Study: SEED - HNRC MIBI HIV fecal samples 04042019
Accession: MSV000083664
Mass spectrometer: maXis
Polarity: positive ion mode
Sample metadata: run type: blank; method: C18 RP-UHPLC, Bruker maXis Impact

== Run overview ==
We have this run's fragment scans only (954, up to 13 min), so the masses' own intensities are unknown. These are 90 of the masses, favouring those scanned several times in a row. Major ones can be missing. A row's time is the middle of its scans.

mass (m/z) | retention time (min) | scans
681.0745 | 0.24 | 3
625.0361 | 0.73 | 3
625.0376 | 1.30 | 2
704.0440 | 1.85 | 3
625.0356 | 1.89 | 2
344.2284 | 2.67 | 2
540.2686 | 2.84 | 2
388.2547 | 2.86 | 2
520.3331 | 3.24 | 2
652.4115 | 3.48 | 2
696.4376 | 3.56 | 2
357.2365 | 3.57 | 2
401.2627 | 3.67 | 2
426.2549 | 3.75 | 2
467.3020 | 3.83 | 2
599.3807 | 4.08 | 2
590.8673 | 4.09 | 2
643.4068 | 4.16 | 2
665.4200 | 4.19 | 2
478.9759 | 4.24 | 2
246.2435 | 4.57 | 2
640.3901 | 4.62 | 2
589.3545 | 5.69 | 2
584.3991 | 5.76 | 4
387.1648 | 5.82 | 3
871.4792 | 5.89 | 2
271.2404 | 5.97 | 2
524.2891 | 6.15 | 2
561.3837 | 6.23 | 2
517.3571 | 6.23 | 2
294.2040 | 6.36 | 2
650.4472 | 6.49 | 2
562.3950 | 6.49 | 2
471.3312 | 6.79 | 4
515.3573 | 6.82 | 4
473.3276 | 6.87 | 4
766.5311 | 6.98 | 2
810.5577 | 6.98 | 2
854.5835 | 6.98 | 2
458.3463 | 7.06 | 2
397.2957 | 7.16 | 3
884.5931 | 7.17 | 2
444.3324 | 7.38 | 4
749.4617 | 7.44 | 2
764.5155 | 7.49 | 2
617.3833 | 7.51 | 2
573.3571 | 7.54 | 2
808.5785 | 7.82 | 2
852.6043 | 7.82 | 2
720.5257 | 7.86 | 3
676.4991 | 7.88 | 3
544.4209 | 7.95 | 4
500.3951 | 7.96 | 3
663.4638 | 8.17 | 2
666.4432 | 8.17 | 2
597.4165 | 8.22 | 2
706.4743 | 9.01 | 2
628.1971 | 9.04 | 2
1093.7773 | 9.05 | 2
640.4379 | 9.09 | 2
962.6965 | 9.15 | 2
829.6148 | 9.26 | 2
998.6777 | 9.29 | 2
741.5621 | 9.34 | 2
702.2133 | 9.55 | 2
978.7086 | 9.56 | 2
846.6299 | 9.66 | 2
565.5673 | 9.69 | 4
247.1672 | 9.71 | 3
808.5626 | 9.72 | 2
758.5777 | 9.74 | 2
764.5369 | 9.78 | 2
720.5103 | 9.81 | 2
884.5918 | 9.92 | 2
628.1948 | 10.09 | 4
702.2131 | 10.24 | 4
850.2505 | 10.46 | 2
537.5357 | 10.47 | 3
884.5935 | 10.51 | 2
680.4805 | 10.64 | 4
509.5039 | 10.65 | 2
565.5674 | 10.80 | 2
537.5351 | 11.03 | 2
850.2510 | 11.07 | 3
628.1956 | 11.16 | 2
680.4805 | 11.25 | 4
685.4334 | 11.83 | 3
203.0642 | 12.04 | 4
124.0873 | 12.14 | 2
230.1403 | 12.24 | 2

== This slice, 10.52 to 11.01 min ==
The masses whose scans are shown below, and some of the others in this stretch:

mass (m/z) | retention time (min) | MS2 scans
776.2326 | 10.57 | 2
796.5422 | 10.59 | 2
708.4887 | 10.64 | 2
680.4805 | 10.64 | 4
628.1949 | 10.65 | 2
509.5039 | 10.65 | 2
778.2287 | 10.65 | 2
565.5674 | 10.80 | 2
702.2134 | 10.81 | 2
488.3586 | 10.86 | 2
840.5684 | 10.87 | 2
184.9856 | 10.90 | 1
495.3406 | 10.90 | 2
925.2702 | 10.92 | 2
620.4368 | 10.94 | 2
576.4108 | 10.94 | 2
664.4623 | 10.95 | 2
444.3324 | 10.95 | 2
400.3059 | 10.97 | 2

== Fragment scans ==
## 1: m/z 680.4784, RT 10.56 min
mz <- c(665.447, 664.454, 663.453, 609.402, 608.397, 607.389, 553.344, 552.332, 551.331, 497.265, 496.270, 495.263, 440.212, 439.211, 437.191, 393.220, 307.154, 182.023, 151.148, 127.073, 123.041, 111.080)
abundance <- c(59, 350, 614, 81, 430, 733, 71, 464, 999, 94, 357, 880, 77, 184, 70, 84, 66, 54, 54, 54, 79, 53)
Tentative composition C42H67NO4P+. Confidence 0.86.
Peak formulas, by exact mass:
- 111.080: C7H11O+
- 151.148: C11H19+
- 393.220: C22H34O4P+
- 495.263: C30H40O4P+
- 551.331: C34H48O4P+
- 553.344: C34H50O4P+
- 607.389: C38H56O4P+ loss of C4H11N
- 663.453: C42H64O4P+ loss of NH3
- 664.454: C41H63NO4P+ loss of CH4

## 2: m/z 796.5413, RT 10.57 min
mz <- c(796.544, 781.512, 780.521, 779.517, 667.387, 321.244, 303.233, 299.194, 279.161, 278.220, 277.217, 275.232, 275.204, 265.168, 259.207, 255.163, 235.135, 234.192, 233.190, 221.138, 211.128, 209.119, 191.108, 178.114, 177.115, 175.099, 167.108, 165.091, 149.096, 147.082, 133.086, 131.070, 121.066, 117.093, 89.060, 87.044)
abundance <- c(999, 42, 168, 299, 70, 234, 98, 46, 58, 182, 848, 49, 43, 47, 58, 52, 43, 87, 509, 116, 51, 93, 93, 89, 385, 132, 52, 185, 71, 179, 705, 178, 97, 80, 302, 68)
The ion is C40H78NO14+. Confidence 0.92.
Peak formulas, by exact mass:
- 87.044: C4H7O2+
- 89.060: C4H9O2+
- 121.066: C8H9O+
- 149.096: C10H13O+
- 167.108: C10H15O2+
- 191.108: C12H15O2+
- 209.119: C12H17O3+
- 233.190: C16H25O+
- 235.135: C14H19O3+
- 259.207: C18H27O+
- 277.217: C18H29O2+
- 279.161: C16H23O4+
- 303.233: C20H31O2+
- 321.244: C20H33O3+
- 667.387: C32H59O14+
- 779.517: C40H75O14+ loss of NH3
- 796.544: precursor

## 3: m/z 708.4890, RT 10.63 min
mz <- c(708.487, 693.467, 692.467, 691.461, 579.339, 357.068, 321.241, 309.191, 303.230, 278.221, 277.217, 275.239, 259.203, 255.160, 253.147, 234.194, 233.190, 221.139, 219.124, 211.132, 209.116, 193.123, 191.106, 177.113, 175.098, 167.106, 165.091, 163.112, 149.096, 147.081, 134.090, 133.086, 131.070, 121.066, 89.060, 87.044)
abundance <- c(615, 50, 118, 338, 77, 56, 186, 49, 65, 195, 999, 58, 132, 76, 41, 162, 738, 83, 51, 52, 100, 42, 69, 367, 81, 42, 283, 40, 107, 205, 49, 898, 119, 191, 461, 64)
[M+NH4]+ of C36H66O12; a weak lead is Octoxynol-11, CC(C)(C)CC(C)(C)c1ccc(OCCOCCOCCOCCOCCOCCOCCOCCOCCOCCOCCO)cc1 or something close to it. Confidence 0.51.
Peak formulas, by exact mass:
- 87.044: C4H7O2+
- 89.060: C4H9O2+
- 121.066: C8H9O+
- 149.096: C10H13O+
- 163.112: C11H15O+
- 167.106: C10H15O2+
- 191.106: C12H15O2+
- 193.123: C12H17O2+
- 209.116: C12H17O3+
- 211.132: C12H19O3+
- 219.124: C10H19O5+
- 233.190: C16H25O+
- 255.160: C14H23O4+
- 275.239: C19H31O+
- 277.217: C18H29O2+
- 303.230: C20H31O2+
- 309.191: C14H29O7+
- 321.241: C20H33O3+
- 579.339: C28H51O12+
- 691.461: C36H67O12+ loss of NH3
- 708.487: precursor
Structure candidates for C36H66O12 [M+NH4]+, most likely first:
- Octoxynol-11, CC(C)(C)CC(C)(C)c1ccc(OCCOCCOCCOCCOCCOCCOCCOCCOCCOCCOCCO)cc1 (32%)
- CCCCCCCCc1ccc(OCCOCCOCCOCCOCCOCCOCCOCCOCCOCCOCCO)cc1 (11%)
- none of these (57%)

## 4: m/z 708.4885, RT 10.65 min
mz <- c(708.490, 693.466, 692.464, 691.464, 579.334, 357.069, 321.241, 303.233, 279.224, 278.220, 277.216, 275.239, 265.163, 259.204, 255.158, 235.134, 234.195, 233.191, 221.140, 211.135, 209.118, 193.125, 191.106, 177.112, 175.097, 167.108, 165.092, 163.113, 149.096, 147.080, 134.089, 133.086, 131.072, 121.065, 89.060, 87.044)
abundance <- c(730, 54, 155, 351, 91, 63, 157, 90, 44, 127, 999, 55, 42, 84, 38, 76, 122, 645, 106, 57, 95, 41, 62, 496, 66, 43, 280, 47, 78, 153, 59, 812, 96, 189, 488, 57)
[M+NH4]+ of C36H66O12; a weak lead is Octoxynol-11, CC(C)(C)CC(C)(C)c1ccc(OCCOCCOCCOCCOCCOCCOCCOCCOCCOCCOCCO)cc1 or something close to it. Confidence 0.51.
Peak formulas, by exact mass:
- 87.044: C4H7O2+
- 89.060: C4H9O2+
- 121.065: C8H9O+
- 149.096: C10H13O+
- 163.113: C11H15O+
- 167.108: C10H15O2+
- 191.106: C12H15O2+
- 209.118: C12H17O3+
- 211.135: C12H19O3+
- 233.191: C16H25O+
- 235.134: C14H19O3+
- 259.204: C18H27O+
- 265.163: C12H25O6+
- 275.239: C19H31O+
- 277.216: C18H29O2+
- 303.233: C20H31O2+
- 321.241: C20H33O3+
- 579.334: C28H51O12+
- 691.464: C36H67O12+ loss of NH3
- 692.464: C35H66NO12+ loss of CH4
- 708.490: precursor
Structure candidates for C36H66O12 [M+NH4]+, most likely first:
- Octoxynol-11, CC(C)(C)CC(C)(C)c1ccc(OCCOCCOCCOCCOCCOCCOCCOCCOCCOCCOCCO)cc1 (32%)
- CCCCCCCCc1ccc(OCCOCCOCCOCCOCCOCCOCCOCCOCCOCCOCCO)cc1 (11%)
- none of these (57%)

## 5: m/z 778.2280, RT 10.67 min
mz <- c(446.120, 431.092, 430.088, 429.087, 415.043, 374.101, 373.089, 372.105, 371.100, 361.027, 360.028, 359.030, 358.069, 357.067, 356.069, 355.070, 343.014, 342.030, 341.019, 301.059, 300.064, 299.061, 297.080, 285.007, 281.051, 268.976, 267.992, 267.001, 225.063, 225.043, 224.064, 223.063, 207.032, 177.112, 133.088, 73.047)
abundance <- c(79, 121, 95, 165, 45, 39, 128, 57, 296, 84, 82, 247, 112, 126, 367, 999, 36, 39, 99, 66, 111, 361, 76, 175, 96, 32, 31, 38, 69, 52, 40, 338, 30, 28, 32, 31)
Reads as siloxane background ion. Confidence 0.95.

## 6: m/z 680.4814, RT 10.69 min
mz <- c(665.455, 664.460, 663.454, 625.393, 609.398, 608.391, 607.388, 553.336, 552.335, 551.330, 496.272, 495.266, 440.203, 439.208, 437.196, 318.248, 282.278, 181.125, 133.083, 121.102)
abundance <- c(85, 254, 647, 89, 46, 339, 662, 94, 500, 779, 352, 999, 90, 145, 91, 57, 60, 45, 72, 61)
Tentative composition C42H67NO4P+. Confidence 0.74.
Peak formulas, by exact mass:
- 121.102: C9H13+
- 282.278: C18H36NO+
- 439.208: C26H32O4P+
- 440.203: C25H31NO4P+
- 495.266: C30H40O4P+
- 551.330: C34H48O4P+
- 607.388: C38H56O4P+ loss of C4H11N
- 608.391: C37H55NO4P+ loss of C5H12
- 663.454: C42H64O4P+ loss of NH3

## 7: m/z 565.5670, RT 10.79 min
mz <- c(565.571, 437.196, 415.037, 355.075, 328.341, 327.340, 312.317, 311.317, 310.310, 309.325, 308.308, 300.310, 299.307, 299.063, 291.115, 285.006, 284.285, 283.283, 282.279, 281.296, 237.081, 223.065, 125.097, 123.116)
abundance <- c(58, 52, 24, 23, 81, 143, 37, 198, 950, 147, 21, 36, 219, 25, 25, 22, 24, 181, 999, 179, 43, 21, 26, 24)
[M+H]+ of C36H72N2O2; probably N-[2-(hexadecanoylamino)ethyl]octadecanamide, CCCCCCCCCCCCCCCCCC(=O)NCCNC(=O)CCCCCCCCCCCCCCC or a near isomer. Confidence 0.73.
Peak formulas, by exact mass:
- 281.296: C18H37N2+
- 282.279: C18H36NO+
- 299.307: C18H39N2O+
- 309.325: C20H41N2+
- 310.310: C20H40NO+
- 327.340: C20H43N2O+
- 565.571: precursor

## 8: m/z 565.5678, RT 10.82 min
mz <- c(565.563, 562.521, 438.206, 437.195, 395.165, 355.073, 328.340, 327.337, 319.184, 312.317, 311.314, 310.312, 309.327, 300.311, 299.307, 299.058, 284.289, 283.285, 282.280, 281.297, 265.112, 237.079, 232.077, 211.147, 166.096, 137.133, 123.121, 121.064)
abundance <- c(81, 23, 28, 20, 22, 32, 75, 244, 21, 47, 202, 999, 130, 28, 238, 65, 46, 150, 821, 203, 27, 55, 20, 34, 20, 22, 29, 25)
[M+H]+ of C36H72N2O2; probably N-[2-(hexadecanoylamino)ethyl]octadecanamide, CCCCCCCCCCCCCCCCCC(=O)NCCNC(=O)CCCCCCCCCCCCCCC or a near isomer. Confidence 0.72.
Peak formulas, by exact mass:
- 281.297: C18H37N2+
- 282.280: C18H36NO+
- 299.307: C18H39N2O+
- 309.327: C20H41N2+
- 310.312: C20H40NO+
- 327.337: C20H43N2O+
- 565.563: precursor

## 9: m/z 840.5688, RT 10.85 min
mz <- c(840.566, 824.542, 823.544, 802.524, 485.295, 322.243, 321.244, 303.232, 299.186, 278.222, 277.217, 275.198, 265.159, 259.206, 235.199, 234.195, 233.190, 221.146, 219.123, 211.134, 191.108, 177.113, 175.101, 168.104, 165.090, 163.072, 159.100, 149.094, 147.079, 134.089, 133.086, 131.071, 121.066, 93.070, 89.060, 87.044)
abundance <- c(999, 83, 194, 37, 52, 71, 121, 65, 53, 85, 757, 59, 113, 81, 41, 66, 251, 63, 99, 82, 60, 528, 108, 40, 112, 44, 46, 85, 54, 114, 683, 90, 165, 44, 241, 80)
Ion C42H82NO15+, likely [M+NH4]+ of C42H78O15; structure open. Confidence 0.89.
Peak formulas, by exact mass:
- 87.044: C4H7O2+
- 89.060: C4H9O2+
- 93.070: C7H9+
- 121.066: C8H9O+
- 191.108: C12H15O2+
- 211.134: C12H19O3+
- 219.123: C10H19O5+
- 233.190: C16H25O+
- 259.206: C18H27O+
- 265.159: C19H21O+
- 277.217: C18H29O2+
- 299.186: C16H27O5+
- 303.232: C20H31O2+
- 321.244: C20H33O3+
- 485.295: C22H45O11+
- 823.544: C42H79O15+ loss of NH3
- 824.542: C41H78NO15+ loss of CH4
- 840.566: precursor
Structure candidates for C42H78O15 [M+NH4]+, most likely first:
- Triton X-100.14, CC(C)(C)CC(C)(C)c1ccc(OCCOCCOCCOCCOCCOCCOCCOCCOCCOCCOCCOCCOCCOCCO)cc1 (24%)
- CCCCCCCCc1ccc(OCCOCCOCCOCCOCCOCCOCCOCCOCCOCCOCCOCCOCCOCCO)cc1 (11%)
- none of these (65%)

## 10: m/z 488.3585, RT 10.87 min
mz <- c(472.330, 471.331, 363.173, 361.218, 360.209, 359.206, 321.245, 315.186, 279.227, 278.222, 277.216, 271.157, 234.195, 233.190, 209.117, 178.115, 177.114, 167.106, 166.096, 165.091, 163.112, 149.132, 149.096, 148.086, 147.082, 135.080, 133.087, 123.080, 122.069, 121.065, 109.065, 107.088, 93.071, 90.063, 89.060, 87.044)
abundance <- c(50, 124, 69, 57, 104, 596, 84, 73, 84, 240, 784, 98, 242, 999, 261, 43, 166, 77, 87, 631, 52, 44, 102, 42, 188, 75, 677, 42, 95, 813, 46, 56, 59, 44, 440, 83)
[M+NH4]+ of C26H46O7; a weak lead is CC(C)(C)CC(C)(C)c1ccc(OCCOCCOCCOCCOCCOCCO)cc1 or something close to it. Confidence 0.52.
Peak formulas, by exact mass:
- 87.044: C4H7O2+
- 93.071: C7H9+
- 109.065: C7H9O+
- 121.065: C8H9O+
- 123.080: C8H11O+
- 135.080: C9H11O+
- 149.096: C10H13O+
- 149.132: C11H17+
- 163.112: C11H15O+
- 167.106: C10H15O2+
- 209.117: C12H17O3+
- 233.190: C16H25O+
- 359.206: C18H31O7+
- 471.331: C26H47O7+ loss of NH3
- 472.330: C25H46NO7+ loss of CH4
Structure candidates for C26H46O7 [M+NH4]+, most likely first:
- CC(C)(C)CC(C)(C)c1ccc(OCCOCCOCCOCCOCCOCCO)cc1 (40%)
- none of these (60%)

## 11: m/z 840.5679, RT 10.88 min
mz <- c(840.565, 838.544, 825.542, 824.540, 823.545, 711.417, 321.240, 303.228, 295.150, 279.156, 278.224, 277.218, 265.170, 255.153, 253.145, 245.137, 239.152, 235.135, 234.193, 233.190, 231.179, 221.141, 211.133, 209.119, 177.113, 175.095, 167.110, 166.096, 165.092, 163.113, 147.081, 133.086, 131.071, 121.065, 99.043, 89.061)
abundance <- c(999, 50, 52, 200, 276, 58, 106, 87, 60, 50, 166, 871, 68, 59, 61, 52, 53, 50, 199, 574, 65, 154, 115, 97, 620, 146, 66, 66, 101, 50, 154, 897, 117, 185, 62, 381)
The ion is C42H82NO15+. Confidence 0.94.
Peak formulas, by exact mass:
- 89.061: C4H9O2+
- 121.065: C8H9O+
- 163.113: C11H15O+
- 209.119: C12H17O3+
- 211.133: C12H19O3+
- 233.190: C16H25O+
- 235.135: C14H19O3+
- 253.145: C14H21O4+
- 277.218: C18H29O2+
- 295.150: C23H19+
- 711.417: C34H63O15+
- 823.545: C42H79O15+ loss of NH3
- 824.540: C41H78NO15+ loss of CH4
- 840.565: precursor

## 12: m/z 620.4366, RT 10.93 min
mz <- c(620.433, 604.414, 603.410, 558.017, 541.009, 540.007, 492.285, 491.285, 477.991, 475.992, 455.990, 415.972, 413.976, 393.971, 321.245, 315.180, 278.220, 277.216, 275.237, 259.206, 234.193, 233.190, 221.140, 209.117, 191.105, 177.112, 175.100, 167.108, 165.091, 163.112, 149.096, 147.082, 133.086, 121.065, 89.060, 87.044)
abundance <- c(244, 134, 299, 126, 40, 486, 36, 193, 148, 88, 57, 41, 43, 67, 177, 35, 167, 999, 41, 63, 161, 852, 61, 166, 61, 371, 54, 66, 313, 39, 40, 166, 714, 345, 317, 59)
[M+NH4]+ of C32H58O10; a weak lead is CCCCCCCCc1ccc(OCCOCCOCCOCCOCCOCCOCCOCCOCCO)cc1 or something close to it. Confidence 0.52.
Peak formulas, by exact mass:
- 87.044: C4H7O2+
- 89.060: C4H9O2+
- 121.065: C8H9O+
- 167.108: C10H15O2+
- 209.117: C12H17O3+
- 233.190: C16H25O+
- 259.206: C18H27O+
- 275.237: C19H31O+
- 277.216: C18H29O2+
- 321.245: C20H33O3+
- 491.285: C24H43O10+
- 603.410: C32H59O10+ loss of NH3
- 620.433: precursor

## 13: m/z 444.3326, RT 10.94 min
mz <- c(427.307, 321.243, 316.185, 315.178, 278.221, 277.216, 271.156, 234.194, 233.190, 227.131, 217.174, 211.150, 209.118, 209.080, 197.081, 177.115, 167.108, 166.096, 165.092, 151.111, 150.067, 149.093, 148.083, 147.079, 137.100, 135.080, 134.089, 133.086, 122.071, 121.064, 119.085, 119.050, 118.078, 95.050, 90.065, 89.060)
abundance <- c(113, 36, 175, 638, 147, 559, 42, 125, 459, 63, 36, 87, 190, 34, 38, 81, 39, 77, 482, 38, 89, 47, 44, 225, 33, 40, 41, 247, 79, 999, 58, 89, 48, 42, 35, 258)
Tentatively CC(C)(C)CC(C)(C)c1ccc(OCCOCCOCCOCCOCCO)cc1 (C24H42O6, [M+NH4]+). Confidence 0.67. Class: Benzene and substituted derivatives.
Peak formulas, by exact mass:
- 95.050: C6H7O+
- 119.050: C8H7O+
- 119.085: C9H11+
- 121.064: C8H9O+
- 135.080: C9H11O+
- 209.118: C12H17O3+
- 211.150: C16H19+
- 233.190: C16H25O+
- 271.156: C14H23O5+
- 315.178: C16H27O6+
- 427.307: C24H43O6+ loss of NH3
Structure candidates for C24H42O6 [M+NH4]+, most likely first:
- CC(C)(C)CC(C)(C)c1ccc(OCCOCCOCCOCCOCCO)cc1 (67%)
- CCCCCC(C)(C)c1ccc(OCCOCCOCCOCCOCCO)cc1 (4%)
- none of these (29%)

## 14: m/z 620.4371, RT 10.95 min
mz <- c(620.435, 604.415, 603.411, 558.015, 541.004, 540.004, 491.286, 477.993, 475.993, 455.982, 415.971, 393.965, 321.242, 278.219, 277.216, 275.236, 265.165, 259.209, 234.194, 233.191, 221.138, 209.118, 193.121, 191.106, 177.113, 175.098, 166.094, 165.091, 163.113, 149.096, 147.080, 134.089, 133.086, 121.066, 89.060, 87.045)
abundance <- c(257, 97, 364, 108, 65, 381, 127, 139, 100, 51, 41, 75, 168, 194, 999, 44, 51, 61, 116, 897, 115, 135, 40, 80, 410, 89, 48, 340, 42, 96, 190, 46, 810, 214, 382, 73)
Tentatively Igepal CA, CC(C)(C)CC(C)(C)c1ccc(OCCOCCOCCOCCOCCOCCOCCOCCOCCO)cc1 (C32H58O10, [M+NH4]+). Confidence 0.56.
Peak formulas, by exact mass:
- 87.045: C4H7O2+
- 89.060: C4H9O2+
- 121.066: C8H9O+
- 149.096: C10H13O+
- 163.113: C11H15O+
- 191.106: C12H15O2+
- 193.121: C12H17O2+
- 209.118: C12H17O3+
- 233.191: C16H25O+
- 265.165: C12H25O6+
- 275.236: C19H31O+
- 277.216: C18H29O2+
- 321.242: C20H33O3+
- 491.286: C24H43O10+
- 603.411: C32H59O10+ loss of NH3
- 620.435: precursor
Structure candidates for C32H58O10 [M+NH4]+, most likely first:
- Igepal CA, CC(C)(C)CC(C)(C)c1ccc(OCCOCCOCCOCCOCCOCCOCCOCCOCCO)cc1 (56%)
- CCCCCCCCc1ccc(OCCOCCOCCOCCOCCOCCOCCOCCOCCO)cc1 (13%)
- none of these (31%)

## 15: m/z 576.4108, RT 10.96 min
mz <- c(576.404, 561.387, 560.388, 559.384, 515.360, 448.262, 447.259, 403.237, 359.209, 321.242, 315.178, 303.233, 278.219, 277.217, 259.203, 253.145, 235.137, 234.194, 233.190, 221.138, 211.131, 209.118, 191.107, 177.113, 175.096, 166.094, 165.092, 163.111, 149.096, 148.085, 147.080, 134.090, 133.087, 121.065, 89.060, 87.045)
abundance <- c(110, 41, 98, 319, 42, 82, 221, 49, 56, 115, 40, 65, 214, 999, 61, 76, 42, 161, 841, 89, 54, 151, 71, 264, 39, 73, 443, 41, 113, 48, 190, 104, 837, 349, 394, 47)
Tentatively Anapoe-X-114, CC(C)(C)CC(C)(C)c1ccc(OCCOCCOCCOCCOCCOCCOCCOCCO)cc1 (C30H54O9, [M+NH4]+). Confidence 0.59.
Peak formulas, by exact mass:
- 87.045: C4H7O2+
- 89.060: C4H9O2+
- 121.065: C8H9O+
- 149.096: C10H13O+
- 163.111: C11H15O+
- 191.107: C12H15O2+
- 209.118: C12H17O3+
- 233.190: C16H25O+
- 253.145: C14H21O4+
- 277.217: C18H29O2+
- 303.233: C20H31O2+
- 359.209: C18H31O7+
- 403.237: C20H35O8+
- 447.259: C22H39O9+
- 515.360: C28H51O8+ loss of C2H7NO
- 559.384: C30H55O9+ loss of NH3
Structure candidates for C30H54O9 [M+NH4]+, most likely first:
- Anapoe-X-114, CC(C)(C)CC(C)(C)c1ccc(OCCOCCOCCOCCOCCOCCOCCOCCO)cc1 (59%)
- none of these (41%)

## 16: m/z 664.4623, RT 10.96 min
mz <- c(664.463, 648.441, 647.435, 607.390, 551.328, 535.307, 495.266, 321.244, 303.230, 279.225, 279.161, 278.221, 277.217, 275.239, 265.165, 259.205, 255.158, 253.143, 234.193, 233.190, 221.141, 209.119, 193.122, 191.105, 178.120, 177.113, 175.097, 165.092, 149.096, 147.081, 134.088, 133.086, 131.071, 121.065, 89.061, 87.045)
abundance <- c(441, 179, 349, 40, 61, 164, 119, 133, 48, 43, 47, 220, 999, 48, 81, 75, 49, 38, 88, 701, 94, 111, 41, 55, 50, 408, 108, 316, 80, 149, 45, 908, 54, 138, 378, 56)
Tentatively Oxtoxynol-10, CC(C)(C)CC(C)(C)c1ccc(OCCOCCOCCOCCOCCOCCOCCOCCOCCOCCO)cc1 (C34H62O11, [M+NH4]+). Confidence 0.58. Class: Benzene and substituted derivatives.
Peak formulas, by exact mass:
- 87.045: C4H7O2+
- 89.061: C4H9O2+
- 121.065: C8H9O+
- 149.096: C10H13O+
- 193.122: C12H17O2+
- 209.119: C12H17O3+
- 233.190: C16H25O+
- 255.158: C14H23O4+
- 259.205: C18H27O+
- 265.165: C12H25O6+
- 275.239: C19H31O+
- 277.217: C18H29O2+
- 279.161: C16H23O4+
- 303.230: C20H31O2+
- 321.244: C20H33O3+
- 647.435: C34H63O11+ loss of NH3
- 664.463: precursor
Structure candidates for C34H62O11 [M+NH4]+, most likely first:
- Oxtoxynol-10, CC(C)(C)CC(C)(C)c1ccc(OCCOCCOCCOCCOCCOCCOCCOCCOCCOCCO)cc1 (58%)
- CCCCCCCCc1ccc(OCCOCCOCCOCCOCCOCCOCCOCCOCCOCCO)cc1 (10%)
- CCCCCC(C)(C)c1ccc(OCCOCCOCCOCCOCCOCCOCCOCCOCCOCCO)cc1 (4%)
- none of these (28%)

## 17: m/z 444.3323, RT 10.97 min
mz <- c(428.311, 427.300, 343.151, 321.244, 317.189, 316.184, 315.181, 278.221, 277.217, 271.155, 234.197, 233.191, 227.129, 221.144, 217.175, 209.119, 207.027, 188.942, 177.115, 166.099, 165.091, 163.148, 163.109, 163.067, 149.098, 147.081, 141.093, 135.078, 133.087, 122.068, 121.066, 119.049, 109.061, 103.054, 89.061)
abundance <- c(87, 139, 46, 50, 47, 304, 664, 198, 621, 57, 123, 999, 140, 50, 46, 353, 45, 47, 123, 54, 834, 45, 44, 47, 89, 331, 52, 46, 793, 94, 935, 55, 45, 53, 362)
Tentatively CC(C)(C)CC(C)(C)c1ccc(OCCOCCOCCOCCOCCO)cc1 (C24H42O6, [M+NH4]+). Confidence 0.68.
Peak formulas, by exact mass:
- 103.054: C8H7+
- 119.049: C8H7O+
- 121.066: C8H9O+
- 149.098: C10H13O+
- 163.148: C12H19+
- 209.119: C12H17O3+
- 227.129: C12H19O4+
- 233.191: C16H25O+
- 271.155: C14H23O5+
- 315.181: C16H27O6+
Structure candidates for C24H42O6 [M+NH4]+, most likely first:
- CC(C)(C)CC(C)(C)c1ccc(OCCOCCOCCOCCOCCO)cc1 (68%)
- CCCCCC(C)(C)c1ccc(OCCOCCOCCOCCOCCO)cc1 (4%)
- none of these (28%)

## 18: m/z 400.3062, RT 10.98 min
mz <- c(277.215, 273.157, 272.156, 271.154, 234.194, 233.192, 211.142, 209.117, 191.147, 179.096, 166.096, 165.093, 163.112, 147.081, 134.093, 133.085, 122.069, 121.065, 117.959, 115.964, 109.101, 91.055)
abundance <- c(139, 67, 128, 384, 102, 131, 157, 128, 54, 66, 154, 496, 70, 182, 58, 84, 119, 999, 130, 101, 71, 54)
Ion C22H42NO5+, likely [M+NH4]+ of C22H38O5; structure open. Confidence 0.94.
Peak formulas, by exact mass:
- 91.055: C7H7+
- 109.101: C8H13+
- 121.065: C8H9O+
- 163.112: C11H15O+
- 209.117: C12H17O3+
- 271.154: C14H23O5+
Structure candidates for C22H38O5 [M+NH4]+, most likely first:
- Triton X-45(n=4), CC(C)(C)CC(C)(C)c1ccc(OCCOCCOCCOCCO)cc1 (23%)
- none of these (77%)

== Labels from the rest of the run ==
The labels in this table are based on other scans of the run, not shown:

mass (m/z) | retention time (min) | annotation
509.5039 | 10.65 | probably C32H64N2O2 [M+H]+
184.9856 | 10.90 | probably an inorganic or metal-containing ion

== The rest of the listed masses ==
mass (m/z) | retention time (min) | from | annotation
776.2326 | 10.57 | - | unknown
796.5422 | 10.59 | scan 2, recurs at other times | C40H78NO14+ (perhaps background, or a peak's tail)
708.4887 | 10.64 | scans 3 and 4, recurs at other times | tentatively Octoxynol-11 or an isomer, C36H66O12 [M+NH4]+, usually a lab contaminant (perhaps background, or a peak's tail)
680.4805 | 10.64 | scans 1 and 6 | tentatively C42H67NO4P+
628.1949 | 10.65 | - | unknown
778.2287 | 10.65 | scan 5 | probably a siloxane background ion
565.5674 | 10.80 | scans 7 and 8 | likely N-[2-(hexadecanoylamino)ethyl]octadecanamide or an isomer, C36H72N2O2 [M+H]+, usually a lab contaminant
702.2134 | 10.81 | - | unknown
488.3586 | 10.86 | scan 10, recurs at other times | tentatively CC(C)(C)CC(C)(C)c1ccc(OCCOCCOCCOCCOCCOCCO)cc1 or an isomer, C26H46O7 [M+NH4]+, usually a lab contaminant (perhaps background, or a peak's tail)
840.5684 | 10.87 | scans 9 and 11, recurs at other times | probably C42H78O15 [M+NH4]+ (perhaps background, or a peak's tail)
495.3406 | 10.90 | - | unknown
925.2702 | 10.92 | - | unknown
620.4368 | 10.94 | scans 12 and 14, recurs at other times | tentatively CCCCCCCCc1ccc(OCCOCCOCCOCCOCCOCCOCCOCCOCCO)cc1 or an isomer, C32H58O10 [M+NH4]+, usually a lab contaminant (perhaps background, or a peak's tail)
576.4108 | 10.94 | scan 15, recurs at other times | tentatively Anapoe-X-114, C30H54O9 [M+NH4]+, usually a lab contaminant (perhaps background, or a peak's tail)
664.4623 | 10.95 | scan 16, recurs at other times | tentatively Oxtoxynol-10, C34H62O11 [M+NH4]+, usually a lab contaminant (perhaps background, or a peak's tail)
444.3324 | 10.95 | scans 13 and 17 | tentatively CC(C)(C)CC(C)(C)c1ccc(OCCOCCOCCOCCOCCO)cc1, C24H42O6 [M+NH4]+, usually a lab contaminant
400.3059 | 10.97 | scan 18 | probably C22H38O5 [M+NH4]+